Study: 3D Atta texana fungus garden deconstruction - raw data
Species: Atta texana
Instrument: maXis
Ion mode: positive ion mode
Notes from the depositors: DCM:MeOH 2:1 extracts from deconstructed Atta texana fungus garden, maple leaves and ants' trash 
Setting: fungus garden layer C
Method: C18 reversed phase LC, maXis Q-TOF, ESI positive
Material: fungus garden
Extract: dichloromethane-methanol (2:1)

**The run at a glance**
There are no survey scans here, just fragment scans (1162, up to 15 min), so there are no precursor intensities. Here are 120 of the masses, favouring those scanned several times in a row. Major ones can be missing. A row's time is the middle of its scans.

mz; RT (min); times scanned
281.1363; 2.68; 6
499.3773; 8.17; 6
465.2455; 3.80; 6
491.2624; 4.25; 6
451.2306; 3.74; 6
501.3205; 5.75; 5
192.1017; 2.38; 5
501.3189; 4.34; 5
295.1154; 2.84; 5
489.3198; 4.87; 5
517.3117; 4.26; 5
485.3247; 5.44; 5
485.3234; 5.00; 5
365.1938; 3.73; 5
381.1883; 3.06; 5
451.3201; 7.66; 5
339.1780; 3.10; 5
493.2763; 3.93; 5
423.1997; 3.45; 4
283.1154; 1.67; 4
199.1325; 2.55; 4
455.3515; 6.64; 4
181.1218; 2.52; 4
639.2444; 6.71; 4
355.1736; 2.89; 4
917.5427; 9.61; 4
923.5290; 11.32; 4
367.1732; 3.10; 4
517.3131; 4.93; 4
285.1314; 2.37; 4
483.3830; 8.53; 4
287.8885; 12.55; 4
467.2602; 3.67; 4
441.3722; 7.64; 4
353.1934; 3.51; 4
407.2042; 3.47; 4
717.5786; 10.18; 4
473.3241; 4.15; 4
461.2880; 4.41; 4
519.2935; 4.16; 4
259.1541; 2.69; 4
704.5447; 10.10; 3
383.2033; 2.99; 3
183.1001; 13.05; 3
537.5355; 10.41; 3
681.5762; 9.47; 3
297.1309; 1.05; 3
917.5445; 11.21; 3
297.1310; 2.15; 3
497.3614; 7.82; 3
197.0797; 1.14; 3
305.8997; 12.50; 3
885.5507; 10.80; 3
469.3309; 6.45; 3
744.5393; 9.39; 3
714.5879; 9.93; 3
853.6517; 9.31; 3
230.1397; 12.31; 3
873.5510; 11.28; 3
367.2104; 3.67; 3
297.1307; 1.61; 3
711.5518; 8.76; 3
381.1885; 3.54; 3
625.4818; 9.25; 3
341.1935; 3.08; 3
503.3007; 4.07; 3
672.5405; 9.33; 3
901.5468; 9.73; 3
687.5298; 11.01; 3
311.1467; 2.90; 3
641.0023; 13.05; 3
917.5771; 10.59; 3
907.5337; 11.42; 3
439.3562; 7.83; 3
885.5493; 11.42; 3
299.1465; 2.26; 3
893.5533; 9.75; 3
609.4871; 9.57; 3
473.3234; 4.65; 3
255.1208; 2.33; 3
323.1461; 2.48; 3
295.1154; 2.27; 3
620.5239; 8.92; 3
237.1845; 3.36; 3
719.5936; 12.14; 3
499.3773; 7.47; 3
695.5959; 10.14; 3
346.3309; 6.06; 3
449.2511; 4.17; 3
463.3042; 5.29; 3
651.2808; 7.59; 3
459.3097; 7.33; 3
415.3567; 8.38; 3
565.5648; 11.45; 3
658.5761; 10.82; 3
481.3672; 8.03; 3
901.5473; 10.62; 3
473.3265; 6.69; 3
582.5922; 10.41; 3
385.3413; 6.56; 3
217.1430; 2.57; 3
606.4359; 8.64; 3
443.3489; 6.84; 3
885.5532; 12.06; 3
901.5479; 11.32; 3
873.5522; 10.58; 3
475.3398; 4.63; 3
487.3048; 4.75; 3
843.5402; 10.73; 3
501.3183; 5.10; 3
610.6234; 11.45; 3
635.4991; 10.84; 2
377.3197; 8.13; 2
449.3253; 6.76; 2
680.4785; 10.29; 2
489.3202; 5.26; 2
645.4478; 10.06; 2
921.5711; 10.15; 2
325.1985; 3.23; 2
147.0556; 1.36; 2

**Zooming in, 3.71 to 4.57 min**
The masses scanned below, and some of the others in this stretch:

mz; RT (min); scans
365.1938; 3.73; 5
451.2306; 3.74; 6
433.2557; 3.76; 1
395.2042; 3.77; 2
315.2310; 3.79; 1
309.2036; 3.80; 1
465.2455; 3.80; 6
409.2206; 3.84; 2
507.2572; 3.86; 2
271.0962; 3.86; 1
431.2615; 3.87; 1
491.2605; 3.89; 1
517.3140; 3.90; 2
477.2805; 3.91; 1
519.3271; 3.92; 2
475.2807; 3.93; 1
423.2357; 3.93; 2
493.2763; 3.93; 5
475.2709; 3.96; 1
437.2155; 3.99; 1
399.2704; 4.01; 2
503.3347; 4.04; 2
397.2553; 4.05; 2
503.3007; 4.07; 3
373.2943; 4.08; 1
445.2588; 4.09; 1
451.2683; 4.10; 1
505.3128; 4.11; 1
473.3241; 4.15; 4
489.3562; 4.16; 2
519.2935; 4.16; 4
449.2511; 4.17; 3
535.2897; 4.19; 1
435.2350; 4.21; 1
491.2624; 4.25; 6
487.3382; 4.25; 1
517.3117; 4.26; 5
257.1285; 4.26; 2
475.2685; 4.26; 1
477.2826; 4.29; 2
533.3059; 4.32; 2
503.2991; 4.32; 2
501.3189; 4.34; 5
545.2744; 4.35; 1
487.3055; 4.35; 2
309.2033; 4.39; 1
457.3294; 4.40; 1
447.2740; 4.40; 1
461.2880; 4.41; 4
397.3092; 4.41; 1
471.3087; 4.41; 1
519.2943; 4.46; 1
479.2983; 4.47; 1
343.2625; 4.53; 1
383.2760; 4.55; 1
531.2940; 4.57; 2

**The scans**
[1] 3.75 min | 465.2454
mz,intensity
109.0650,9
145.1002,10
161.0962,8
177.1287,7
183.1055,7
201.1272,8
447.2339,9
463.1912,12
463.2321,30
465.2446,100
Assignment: Best ion formula, uncertain: C23H38NaO8+. This scan alone may not settle the call. (p = 0.81).
Peak assignments:
- m/z 109.0650 C7H9O+
- m/z 161.0962 C11H13O+
- m/z 201.1272 C14H17O+
- m/z 447.2339 C23H36NaO7+ (H2O lost)
- m/z 465.2446 C23H38NaO8+ precursor

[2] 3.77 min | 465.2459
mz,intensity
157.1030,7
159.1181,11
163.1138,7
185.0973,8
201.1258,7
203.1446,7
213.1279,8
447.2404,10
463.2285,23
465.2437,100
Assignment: Best ion formula, uncertain: C23H38NaO8+.

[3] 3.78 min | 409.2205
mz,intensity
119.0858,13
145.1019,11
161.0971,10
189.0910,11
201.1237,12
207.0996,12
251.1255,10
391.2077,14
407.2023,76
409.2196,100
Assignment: Best ion formula, uncertain: C22H33O7+. This scan alone may not settle the call.

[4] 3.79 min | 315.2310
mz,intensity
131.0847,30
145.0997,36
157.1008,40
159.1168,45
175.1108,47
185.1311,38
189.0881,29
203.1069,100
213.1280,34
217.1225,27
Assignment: Ion formula C21H31O2+; adduct and structure open. (p = 1.00).
Peak assignments:
- m/z 131.0847 C10H11+
- m/z 157.1008 C12H13+
- m/z 159.1168 C12H15+
- m/z 175.1108 C12H15O+
- m/z 203.1069 C13H15O2+
- m/z 213.1280 C15H17O+
- m/z 217.1225 C14H17O2+ (C7H14 lost)

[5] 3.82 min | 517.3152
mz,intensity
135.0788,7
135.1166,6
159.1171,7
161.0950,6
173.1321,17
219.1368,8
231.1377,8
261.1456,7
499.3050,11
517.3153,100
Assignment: Ion formula C30H45O7+; adduct and structure open. (p = 0.98).
Peak assignments:
- m/z 135.1166 C10H15+
- m/z 159.1171 C12H15+
- m/z 161.0950 C11H13O+
- m/z 173.1321 C13H17+
- m/z 219.1368 C14H19O2+
- m/z 231.1377 C15H19O2+
- m/z 499.3050 C30H43O6+ (H2O lost)
- m/z 517.3153 C30H45O7+ precursor

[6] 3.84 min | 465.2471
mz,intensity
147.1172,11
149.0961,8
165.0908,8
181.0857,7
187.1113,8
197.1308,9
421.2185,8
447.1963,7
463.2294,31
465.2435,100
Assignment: Best ion formula, uncertain: C23H38NaO8+. This scan alone may not settle the call. (p = 0.88).
Peak assignments:
- m/z 147.1172 C11H15+
- m/z 149.0961 C10H13O+
- m/z 165.0908 C10H13O2+
- m/z 181.0857 C10H13O3+
- m/z 187.1113 C13H15O+
- m/z 421.2185 C21H34NaO7+ (C2H4O lost)
- m/z 465.2435 C23H38NaO8+ precursor

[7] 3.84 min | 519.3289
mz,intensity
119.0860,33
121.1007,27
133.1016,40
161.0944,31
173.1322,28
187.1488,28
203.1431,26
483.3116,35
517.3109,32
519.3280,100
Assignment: Best ion formula, uncertain: C28H48NaO7+. This scan alone may not settle the call. (p = 0.79).
Peak assignments:
- m/z 119.0860 C9H11+
- m/z 161.0944 C9H14NaO+
- m/z 173.1322 C13H17+
- m/z 187.1488 C14H19+
- m/z 203.1431 C14H19O+
- m/z 519.3280 C28H48NaO7+ precursor

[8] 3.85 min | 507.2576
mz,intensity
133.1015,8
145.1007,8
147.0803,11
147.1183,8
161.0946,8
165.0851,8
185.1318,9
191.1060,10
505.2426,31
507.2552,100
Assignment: Best ion formula, uncertain: C27H39O9+.

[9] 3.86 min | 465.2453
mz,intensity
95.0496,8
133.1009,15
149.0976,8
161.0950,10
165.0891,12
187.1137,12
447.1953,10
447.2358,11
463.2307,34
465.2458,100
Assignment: Ion formula C25H37O8+; adduct and structure open. This scan alone may not settle the call.

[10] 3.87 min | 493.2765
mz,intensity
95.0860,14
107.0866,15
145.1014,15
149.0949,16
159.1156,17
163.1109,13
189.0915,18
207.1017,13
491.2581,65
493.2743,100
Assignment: Best ion formula, uncertain: C25H42NaO8+. This scan alone may not settle the call. (p = 0.82).
Peak assignments:
- m/z 95.0860 C7H11+
- m/z 163.1109 C11H15O+
- m/z 189.0915 C12H13O2+
- m/z 207.1017 C12H15O3+
- m/z 493.2743 C25H42NaO8+ precursor

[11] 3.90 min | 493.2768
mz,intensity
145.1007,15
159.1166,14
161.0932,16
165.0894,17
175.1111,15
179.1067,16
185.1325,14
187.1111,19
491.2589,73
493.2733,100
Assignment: Fragments with one fitting formula: 159.1166 C12H15+.

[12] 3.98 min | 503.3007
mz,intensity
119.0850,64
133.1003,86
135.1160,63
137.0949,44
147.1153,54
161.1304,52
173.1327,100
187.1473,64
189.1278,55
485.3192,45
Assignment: Ion formula C29H43O7+; adduct and structure open. (p = 0.91).
Peak assignments:
- m/z 119.0850 C9H11+
- m/z 135.1160 C10H15+
- m/z 173.1327 C13H17+
- m/z 187.1473 C14H19+
- m/z 189.1278 C13H17O+

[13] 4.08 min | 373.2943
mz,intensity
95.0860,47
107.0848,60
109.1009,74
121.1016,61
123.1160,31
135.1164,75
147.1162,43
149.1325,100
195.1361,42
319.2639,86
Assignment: Likely formula C21H40O5 ([M+H]+, ion C21H41O5+). (p = 0.92).
Peak assignments:
- m/z 95.0860 C7H11+
- m/z 107.0848 C8H11+
- m/z 109.1009 C8H13+
- m/z 123.1160 C9H15+
- m/z 135.1164 C10H15+
- m/z 147.1162 C11H15+
- m/z 149.1325 C11H17+
- m/z 319.2639 C21H35O2+ (3 H2O lost)

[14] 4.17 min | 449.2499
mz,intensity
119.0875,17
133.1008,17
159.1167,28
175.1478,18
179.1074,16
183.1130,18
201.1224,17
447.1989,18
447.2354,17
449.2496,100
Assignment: Best ion formula, uncertain: C23H38NaO7+. This scan alone may not settle the call. (p = 0.76).
Peak assignments:
- m/z 159.1167 C12H15+
- m/z 175.1478 C13H19+
- m/z 179.1074 C11H15O2+
- m/z 449.2496 C23H38NaO7+ precursor

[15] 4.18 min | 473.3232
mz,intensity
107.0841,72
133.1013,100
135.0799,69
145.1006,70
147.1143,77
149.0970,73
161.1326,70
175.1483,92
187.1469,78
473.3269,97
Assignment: Best ion formula, uncertain: C29H45O5+. This scan alone may not settle the call. (p = 0.81).
Peak assignments:
- m/z 135.0799 C9H11O+
- m/z 161.1326 C12H17+
- m/z 175.1483 C13H19+
- m/z 473.3269 C29H45O5+ precursor

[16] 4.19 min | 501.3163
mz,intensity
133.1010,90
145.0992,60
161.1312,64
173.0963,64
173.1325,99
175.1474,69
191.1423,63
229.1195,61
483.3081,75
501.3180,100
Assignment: Best ion formula, uncertain: C28H46NaO6+. This scan alone may not settle the call. (p = 0.71).
Peak assignments:
- m/z 173.0963 C12H13O+
- m/z 173.1325 C13H17+
- m/z 175.1474 C13H19+
- m/z 191.1423 C13H19O+
- m/z 229.1195 C13H18NaO2+
- m/z 483.3081 C28H44NaO5+ (H2O lost)
- m/z 501.3180 C28H46NaO6+ precursor

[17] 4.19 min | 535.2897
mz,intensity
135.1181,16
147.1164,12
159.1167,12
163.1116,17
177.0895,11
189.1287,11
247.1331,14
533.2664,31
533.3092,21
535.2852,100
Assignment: Fragments with one fitting formula: 163.1116 C11H15O+, 159.1167 C12H15+, 147.1164 C11H15+.

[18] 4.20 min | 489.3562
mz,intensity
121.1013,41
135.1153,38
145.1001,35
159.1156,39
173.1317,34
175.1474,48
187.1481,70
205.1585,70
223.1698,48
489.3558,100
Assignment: Best ion formula, uncertain: C30H49O5+. (p = 0.87).
Peak assignments:
- m/z 173.1317 C13H17+
- m/z 175.1474 C13H19+
- m/z 187.1481 C14H19+
- m/z 205.1585 C14H21O+
- m/z 223.1698 C14H23O2+
- m/z 489.3558 C30H49O5+ precursor
Ranked candidates for C30H48O5 [M+H]+:
- 0.19 euscaphic acid, CC1CCC2(C(=O)O)CCC3(C)C(=CCC4C5(C)CC(O)C(O)C(C)(C)C5CCC43C)C2C1(C)O
- 0.81 other

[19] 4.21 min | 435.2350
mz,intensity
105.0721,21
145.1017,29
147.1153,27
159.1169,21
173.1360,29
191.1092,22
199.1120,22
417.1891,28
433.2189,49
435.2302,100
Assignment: Fragments with one fitting formula: 159.1169 C12H15+.

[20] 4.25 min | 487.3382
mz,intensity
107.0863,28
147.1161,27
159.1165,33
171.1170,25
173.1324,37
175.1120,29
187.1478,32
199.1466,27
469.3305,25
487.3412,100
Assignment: Tentatively 11-Anhydro-16-oxoalisol A, CC(CC(O)C(O)C(C)(C)O)C1=C2C=CC3C4(C)CCC(=O)C(C)(C)C4CCC3(C)C2(C)CC1=O (C30H46O5, [M+H]+). This scan alone may not settle the call. (p = 0.56).
Peak assignments:
- m/z 107.0863 C8H11+
- m/z 147.1161 C11H15+
- m/z 159.1165 C12H15+
- m/z 171.1170 C13H15+
- m/z 173.1324 C13H17+
- m/z 175.1120 C12H15O+
- m/z 187.1478 C14H19+
- m/z 469.3305 C30H45O4+ (H2O lost)
- m/z 487.3412 C30H47O5+ precursor
Ranked candidates for C30H46O5 [M+H]+:
- 0.56 11-Anhydro-16-oxoalisol A, CC(CC(O)C(O)C(C)(C)O)C1=C2C=CC3C4(C)CCC(=O)C(C)(C)C4CCC3(C)C2(C)CC1=O
- 0.44 other

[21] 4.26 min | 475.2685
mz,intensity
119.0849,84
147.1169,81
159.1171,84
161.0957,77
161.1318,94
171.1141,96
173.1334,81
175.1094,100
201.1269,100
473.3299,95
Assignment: Best ion formula, uncertain: C27H39O7+.

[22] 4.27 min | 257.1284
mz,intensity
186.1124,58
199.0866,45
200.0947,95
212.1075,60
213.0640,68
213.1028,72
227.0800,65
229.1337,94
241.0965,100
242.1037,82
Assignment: Best ion formula, uncertain: C15H17N2O2+. (p = 0.82).
Peak assignments:
- m/z 199.0866 C12H11N2O+ (C3H6O lost)
- m/z 200.0947 C12H12N2O+•
- m/z 212.1075 C14H14NO+ (CH3NO lost)
- m/z 213.1028 C13H13N2O+ (C2H4O lost)
- m/z 229.1337 C14H17N2O+ (CO lost)
- m/z 241.0965 C14H13N2O2+ (CH4 lost)
- m/z 242.1037 C14H14N2O2+•

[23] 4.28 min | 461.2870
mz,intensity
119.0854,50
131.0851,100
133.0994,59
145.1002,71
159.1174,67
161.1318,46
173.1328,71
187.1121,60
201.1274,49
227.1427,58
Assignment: Best ion formula, uncertain: C25H42NaO6+. This scan alone may not settle the call. (p = 0.77).
Peak assignments:
- m/z 119.0854 C9H11+
- m/z 131.0851 C10H11+
- m/z 159.1174 C12H15+
- m/z 161.1318 C12H17+
- m/z 173.1328 C13H17+
- m/z 187.1121 C13H15O+
- m/z 201.1274 C14H17O+
- m/z 227.1427 C16H19O+

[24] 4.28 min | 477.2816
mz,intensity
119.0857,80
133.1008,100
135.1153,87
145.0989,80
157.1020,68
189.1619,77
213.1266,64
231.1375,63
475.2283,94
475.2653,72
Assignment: Best ion formula, uncertain: C25H42NaO7+. (p = 0.72).
Peak assignments:
- m/z 119.0857 C9H11+
- m/z 157.1020 C12H13+
- m/z 213.1266 C15H17O+
- m/z 231.1375 C15H19O2+

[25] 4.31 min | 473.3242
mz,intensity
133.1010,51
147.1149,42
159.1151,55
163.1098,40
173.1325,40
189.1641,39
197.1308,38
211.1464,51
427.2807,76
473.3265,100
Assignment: Best ion formula, uncertain: C29H45O5+.

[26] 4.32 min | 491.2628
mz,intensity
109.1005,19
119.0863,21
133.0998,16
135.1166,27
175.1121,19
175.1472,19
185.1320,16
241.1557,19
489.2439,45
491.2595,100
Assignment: Fragments with one fitting formula: 135.1166 C10H15+, 109.1005 C8H13+.

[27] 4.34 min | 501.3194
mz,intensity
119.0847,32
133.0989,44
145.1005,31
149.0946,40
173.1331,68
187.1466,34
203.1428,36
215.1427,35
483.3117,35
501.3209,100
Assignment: Ion formula C30H45O6+; adduct and structure open. (p = 0.98).
Peak assignments:
- m/z 119.0847 C9H11+
- m/z 173.1331 C13H17+
- m/z 203.1428 C14H19O+
- m/z 215.1427 C15H19O+
- m/z 483.3117 C30H43O5+ (H2O lost)
- m/z 501.3209 C30H45O6+ precursor

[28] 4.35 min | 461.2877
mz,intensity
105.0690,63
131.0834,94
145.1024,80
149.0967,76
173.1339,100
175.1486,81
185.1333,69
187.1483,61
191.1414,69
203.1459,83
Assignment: Best ion formula, uncertain: C25H42NaO6+. (p = 0.58).
Peak assignments:
- m/z 105.0690 C8H9+
- m/z 149.0967 C10H13O+
- m/z 175.1486 C13H19+
- m/z 185.1333 C14H17+
- m/z 187.1483 C14H19+
- m/z 191.1414 C11H20NaO+

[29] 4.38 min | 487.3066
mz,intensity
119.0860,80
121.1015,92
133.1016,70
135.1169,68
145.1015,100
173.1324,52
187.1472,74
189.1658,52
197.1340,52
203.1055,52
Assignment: Ion formula C29H43O6+; adduct and structure open. This scan alone may not settle the call. (p = 0.93).
Peak assignments:
- m/z 119.0860 C9H11+
- m/z 135.1169 C10H15+
- m/z 173.1324 C13H17+
- m/z 187.1472 C14H19+
- m/z 203.1055 C13H15O2+

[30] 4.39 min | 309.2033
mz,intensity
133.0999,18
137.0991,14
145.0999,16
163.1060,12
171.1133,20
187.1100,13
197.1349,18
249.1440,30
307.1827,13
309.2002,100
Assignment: Not annotated.

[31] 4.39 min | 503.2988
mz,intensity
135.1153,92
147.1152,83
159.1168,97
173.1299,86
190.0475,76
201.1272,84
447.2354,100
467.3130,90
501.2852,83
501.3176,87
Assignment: Ion formula C29H43O7+; adduct and structure open. (p = 0.91).
Peak assignments:
- m/z 159.1168 C12H15+
- m/z 201.1272 C14H17O+
- m/z 447.2354 C25H35O7+ (C4H8 lost)

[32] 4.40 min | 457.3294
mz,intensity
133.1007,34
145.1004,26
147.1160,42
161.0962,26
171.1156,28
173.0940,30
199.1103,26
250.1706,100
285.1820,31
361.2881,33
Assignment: Best ion formula, uncertain: C29H45O4+. (p = 0.69).
Peak assignments:
- m/z 147.1160 C11H15+
- m/z 161.0962 C11H13O+
- m/z 250.1706 C19H22+•
- m/z 361.2881 C27H37+

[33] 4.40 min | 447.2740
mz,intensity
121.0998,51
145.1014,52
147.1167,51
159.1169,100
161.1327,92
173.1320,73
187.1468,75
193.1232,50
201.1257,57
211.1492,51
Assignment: Best ion formula, uncertain: C26H39O6+.

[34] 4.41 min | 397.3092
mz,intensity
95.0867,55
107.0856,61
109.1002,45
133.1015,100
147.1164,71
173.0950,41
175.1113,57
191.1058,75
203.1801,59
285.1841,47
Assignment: Ion formula C27H41O2+; adduct and structure open. This scan alone may not settle the call. (p = 0.95).
Peak assignments:
- m/z 107.0856 C8H11+
- m/z 109.1002 C8H13+
- m/z 147.1164 C11H15+
- m/z 173.0950 C12H13O+
- m/z 175.1113 C12H15O+
- m/z 191.1058 C12H15O2+
- m/z 203.1801 C15H23+
- m/z 285.1841 C19H25O2+

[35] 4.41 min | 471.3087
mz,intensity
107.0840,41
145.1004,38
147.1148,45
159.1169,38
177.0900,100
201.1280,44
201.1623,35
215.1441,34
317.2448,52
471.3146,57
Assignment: Fragments with one fitting formula: 159.1169 C12H15+.

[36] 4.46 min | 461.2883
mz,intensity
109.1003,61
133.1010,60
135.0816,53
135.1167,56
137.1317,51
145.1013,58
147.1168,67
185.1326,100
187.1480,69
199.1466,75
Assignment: Best ion formula, uncertain: C27H41O6+. (p = 0.66).
Peak assignments:
- m/z 109.1003 C8H13+
- m/z 135.1167 C10H15+
- m/z 137.1317 C10H17+
- m/z 147.1168 C11H15+
- m/z 185.1326 C14H17+
- m/z 187.1480 C14H19+

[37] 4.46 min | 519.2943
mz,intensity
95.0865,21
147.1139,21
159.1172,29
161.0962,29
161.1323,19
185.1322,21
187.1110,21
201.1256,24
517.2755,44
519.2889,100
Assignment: Fragments with one fitting formula: 161.1323 C12H17+, 159.1172 C12H15+.

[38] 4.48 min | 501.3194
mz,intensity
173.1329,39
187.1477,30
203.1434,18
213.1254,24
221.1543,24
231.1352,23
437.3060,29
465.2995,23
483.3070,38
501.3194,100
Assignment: Likely formula C30H44O6 ([M+H]+, ion C30H45O6+). (p = 0.84).
Peak assignments:
- m/z 173.1329 C13H17+
- m/z 187.1477 C14H19+
- m/z 203.1434 C14H19O+
- m/z 221.1543 C14H21O2+
- m/z 437.3060 C29H41O3+ (CH2O2 + H2O lost)
- m/z 465.2995 C30H41O4+ (2 H2O lost)
- m/z 501.3194 C30H45O6+ precursor

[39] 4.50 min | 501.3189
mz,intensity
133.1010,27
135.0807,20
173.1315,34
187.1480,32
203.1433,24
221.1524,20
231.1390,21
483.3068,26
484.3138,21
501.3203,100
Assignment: Ion formula C30H45O6+; adduct and structure open. This scan alone may not settle the call. (p = 0.94).
Peak assignments:
- m/z 135.0807 C9H11O+
- m/z 173.1315 C13H17+
- m/z 187.1480 C14H19+
- m/z 203.1433 C14H19O+
- m/z 221.1524 C14H21O2+
- m/z 231.1390 C15H19O2+
- m/z 501.3203 C30H45O6+ precursor

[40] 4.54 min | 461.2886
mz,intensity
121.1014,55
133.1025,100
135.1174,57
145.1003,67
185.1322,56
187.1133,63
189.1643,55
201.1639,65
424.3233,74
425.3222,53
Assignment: Best ion formula, uncertain: C27H41O6+.

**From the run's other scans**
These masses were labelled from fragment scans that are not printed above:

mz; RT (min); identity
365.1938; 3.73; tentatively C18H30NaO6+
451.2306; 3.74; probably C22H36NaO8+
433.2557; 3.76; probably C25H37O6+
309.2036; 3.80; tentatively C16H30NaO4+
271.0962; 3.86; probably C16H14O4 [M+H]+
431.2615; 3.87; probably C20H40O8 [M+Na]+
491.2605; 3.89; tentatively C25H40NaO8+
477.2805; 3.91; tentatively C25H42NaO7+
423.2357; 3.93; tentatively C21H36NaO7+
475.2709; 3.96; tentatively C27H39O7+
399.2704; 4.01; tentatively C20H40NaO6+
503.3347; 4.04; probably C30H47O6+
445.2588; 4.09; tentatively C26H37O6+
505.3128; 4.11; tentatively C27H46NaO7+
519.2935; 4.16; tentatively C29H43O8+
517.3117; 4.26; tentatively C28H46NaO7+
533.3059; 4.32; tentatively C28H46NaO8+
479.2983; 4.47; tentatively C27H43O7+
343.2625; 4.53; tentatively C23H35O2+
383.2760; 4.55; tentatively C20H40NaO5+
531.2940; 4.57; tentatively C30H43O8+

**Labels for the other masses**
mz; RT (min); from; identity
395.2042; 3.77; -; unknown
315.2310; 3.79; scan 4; C21H31O2+
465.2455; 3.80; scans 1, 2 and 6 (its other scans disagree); tentatively C23H38NaO8+
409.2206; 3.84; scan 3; tentatively C22H33O7+
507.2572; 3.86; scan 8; tentatively C27H39O9+
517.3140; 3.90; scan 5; C30H45O7+
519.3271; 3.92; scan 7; tentatively C28H48NaO7+
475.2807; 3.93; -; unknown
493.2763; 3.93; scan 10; tentatively C25H42NaO8+
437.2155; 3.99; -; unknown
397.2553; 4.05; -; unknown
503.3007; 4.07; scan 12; C29H43O7+
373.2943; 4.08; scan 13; probably C21H40O5 [M+H]+
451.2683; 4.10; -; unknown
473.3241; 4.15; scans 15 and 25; tentatively C29H45O5+
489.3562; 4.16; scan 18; tentatively C30H49O5+
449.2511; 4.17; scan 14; tentatively C23H38NaO7+
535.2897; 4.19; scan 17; unknown
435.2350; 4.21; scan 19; unknown
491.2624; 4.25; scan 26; unknown
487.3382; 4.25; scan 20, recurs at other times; tentatively 11-Anhydro-16-oxoalisol A, C30H46O5 [M+H]+ (perhaps background, or a peak's tail)
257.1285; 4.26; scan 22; tentatively C15H17N2O2+
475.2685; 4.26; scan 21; tentatively C27H39O7+
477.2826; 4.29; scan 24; tentatively C25H42NaO7+
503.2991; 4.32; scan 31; C29H43O7+
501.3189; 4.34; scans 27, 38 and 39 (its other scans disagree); probably C30H44O6 [M+H]+
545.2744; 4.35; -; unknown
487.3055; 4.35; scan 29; probably C29H43O6+
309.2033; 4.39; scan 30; unknown
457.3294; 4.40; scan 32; tentatively C29H45O4+
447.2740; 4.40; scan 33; tentatively C26H39O6+
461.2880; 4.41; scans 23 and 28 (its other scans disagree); tentatively C25H42NaO6+
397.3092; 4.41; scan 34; probably C27H41O2+
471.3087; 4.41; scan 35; unknown
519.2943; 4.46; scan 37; unknown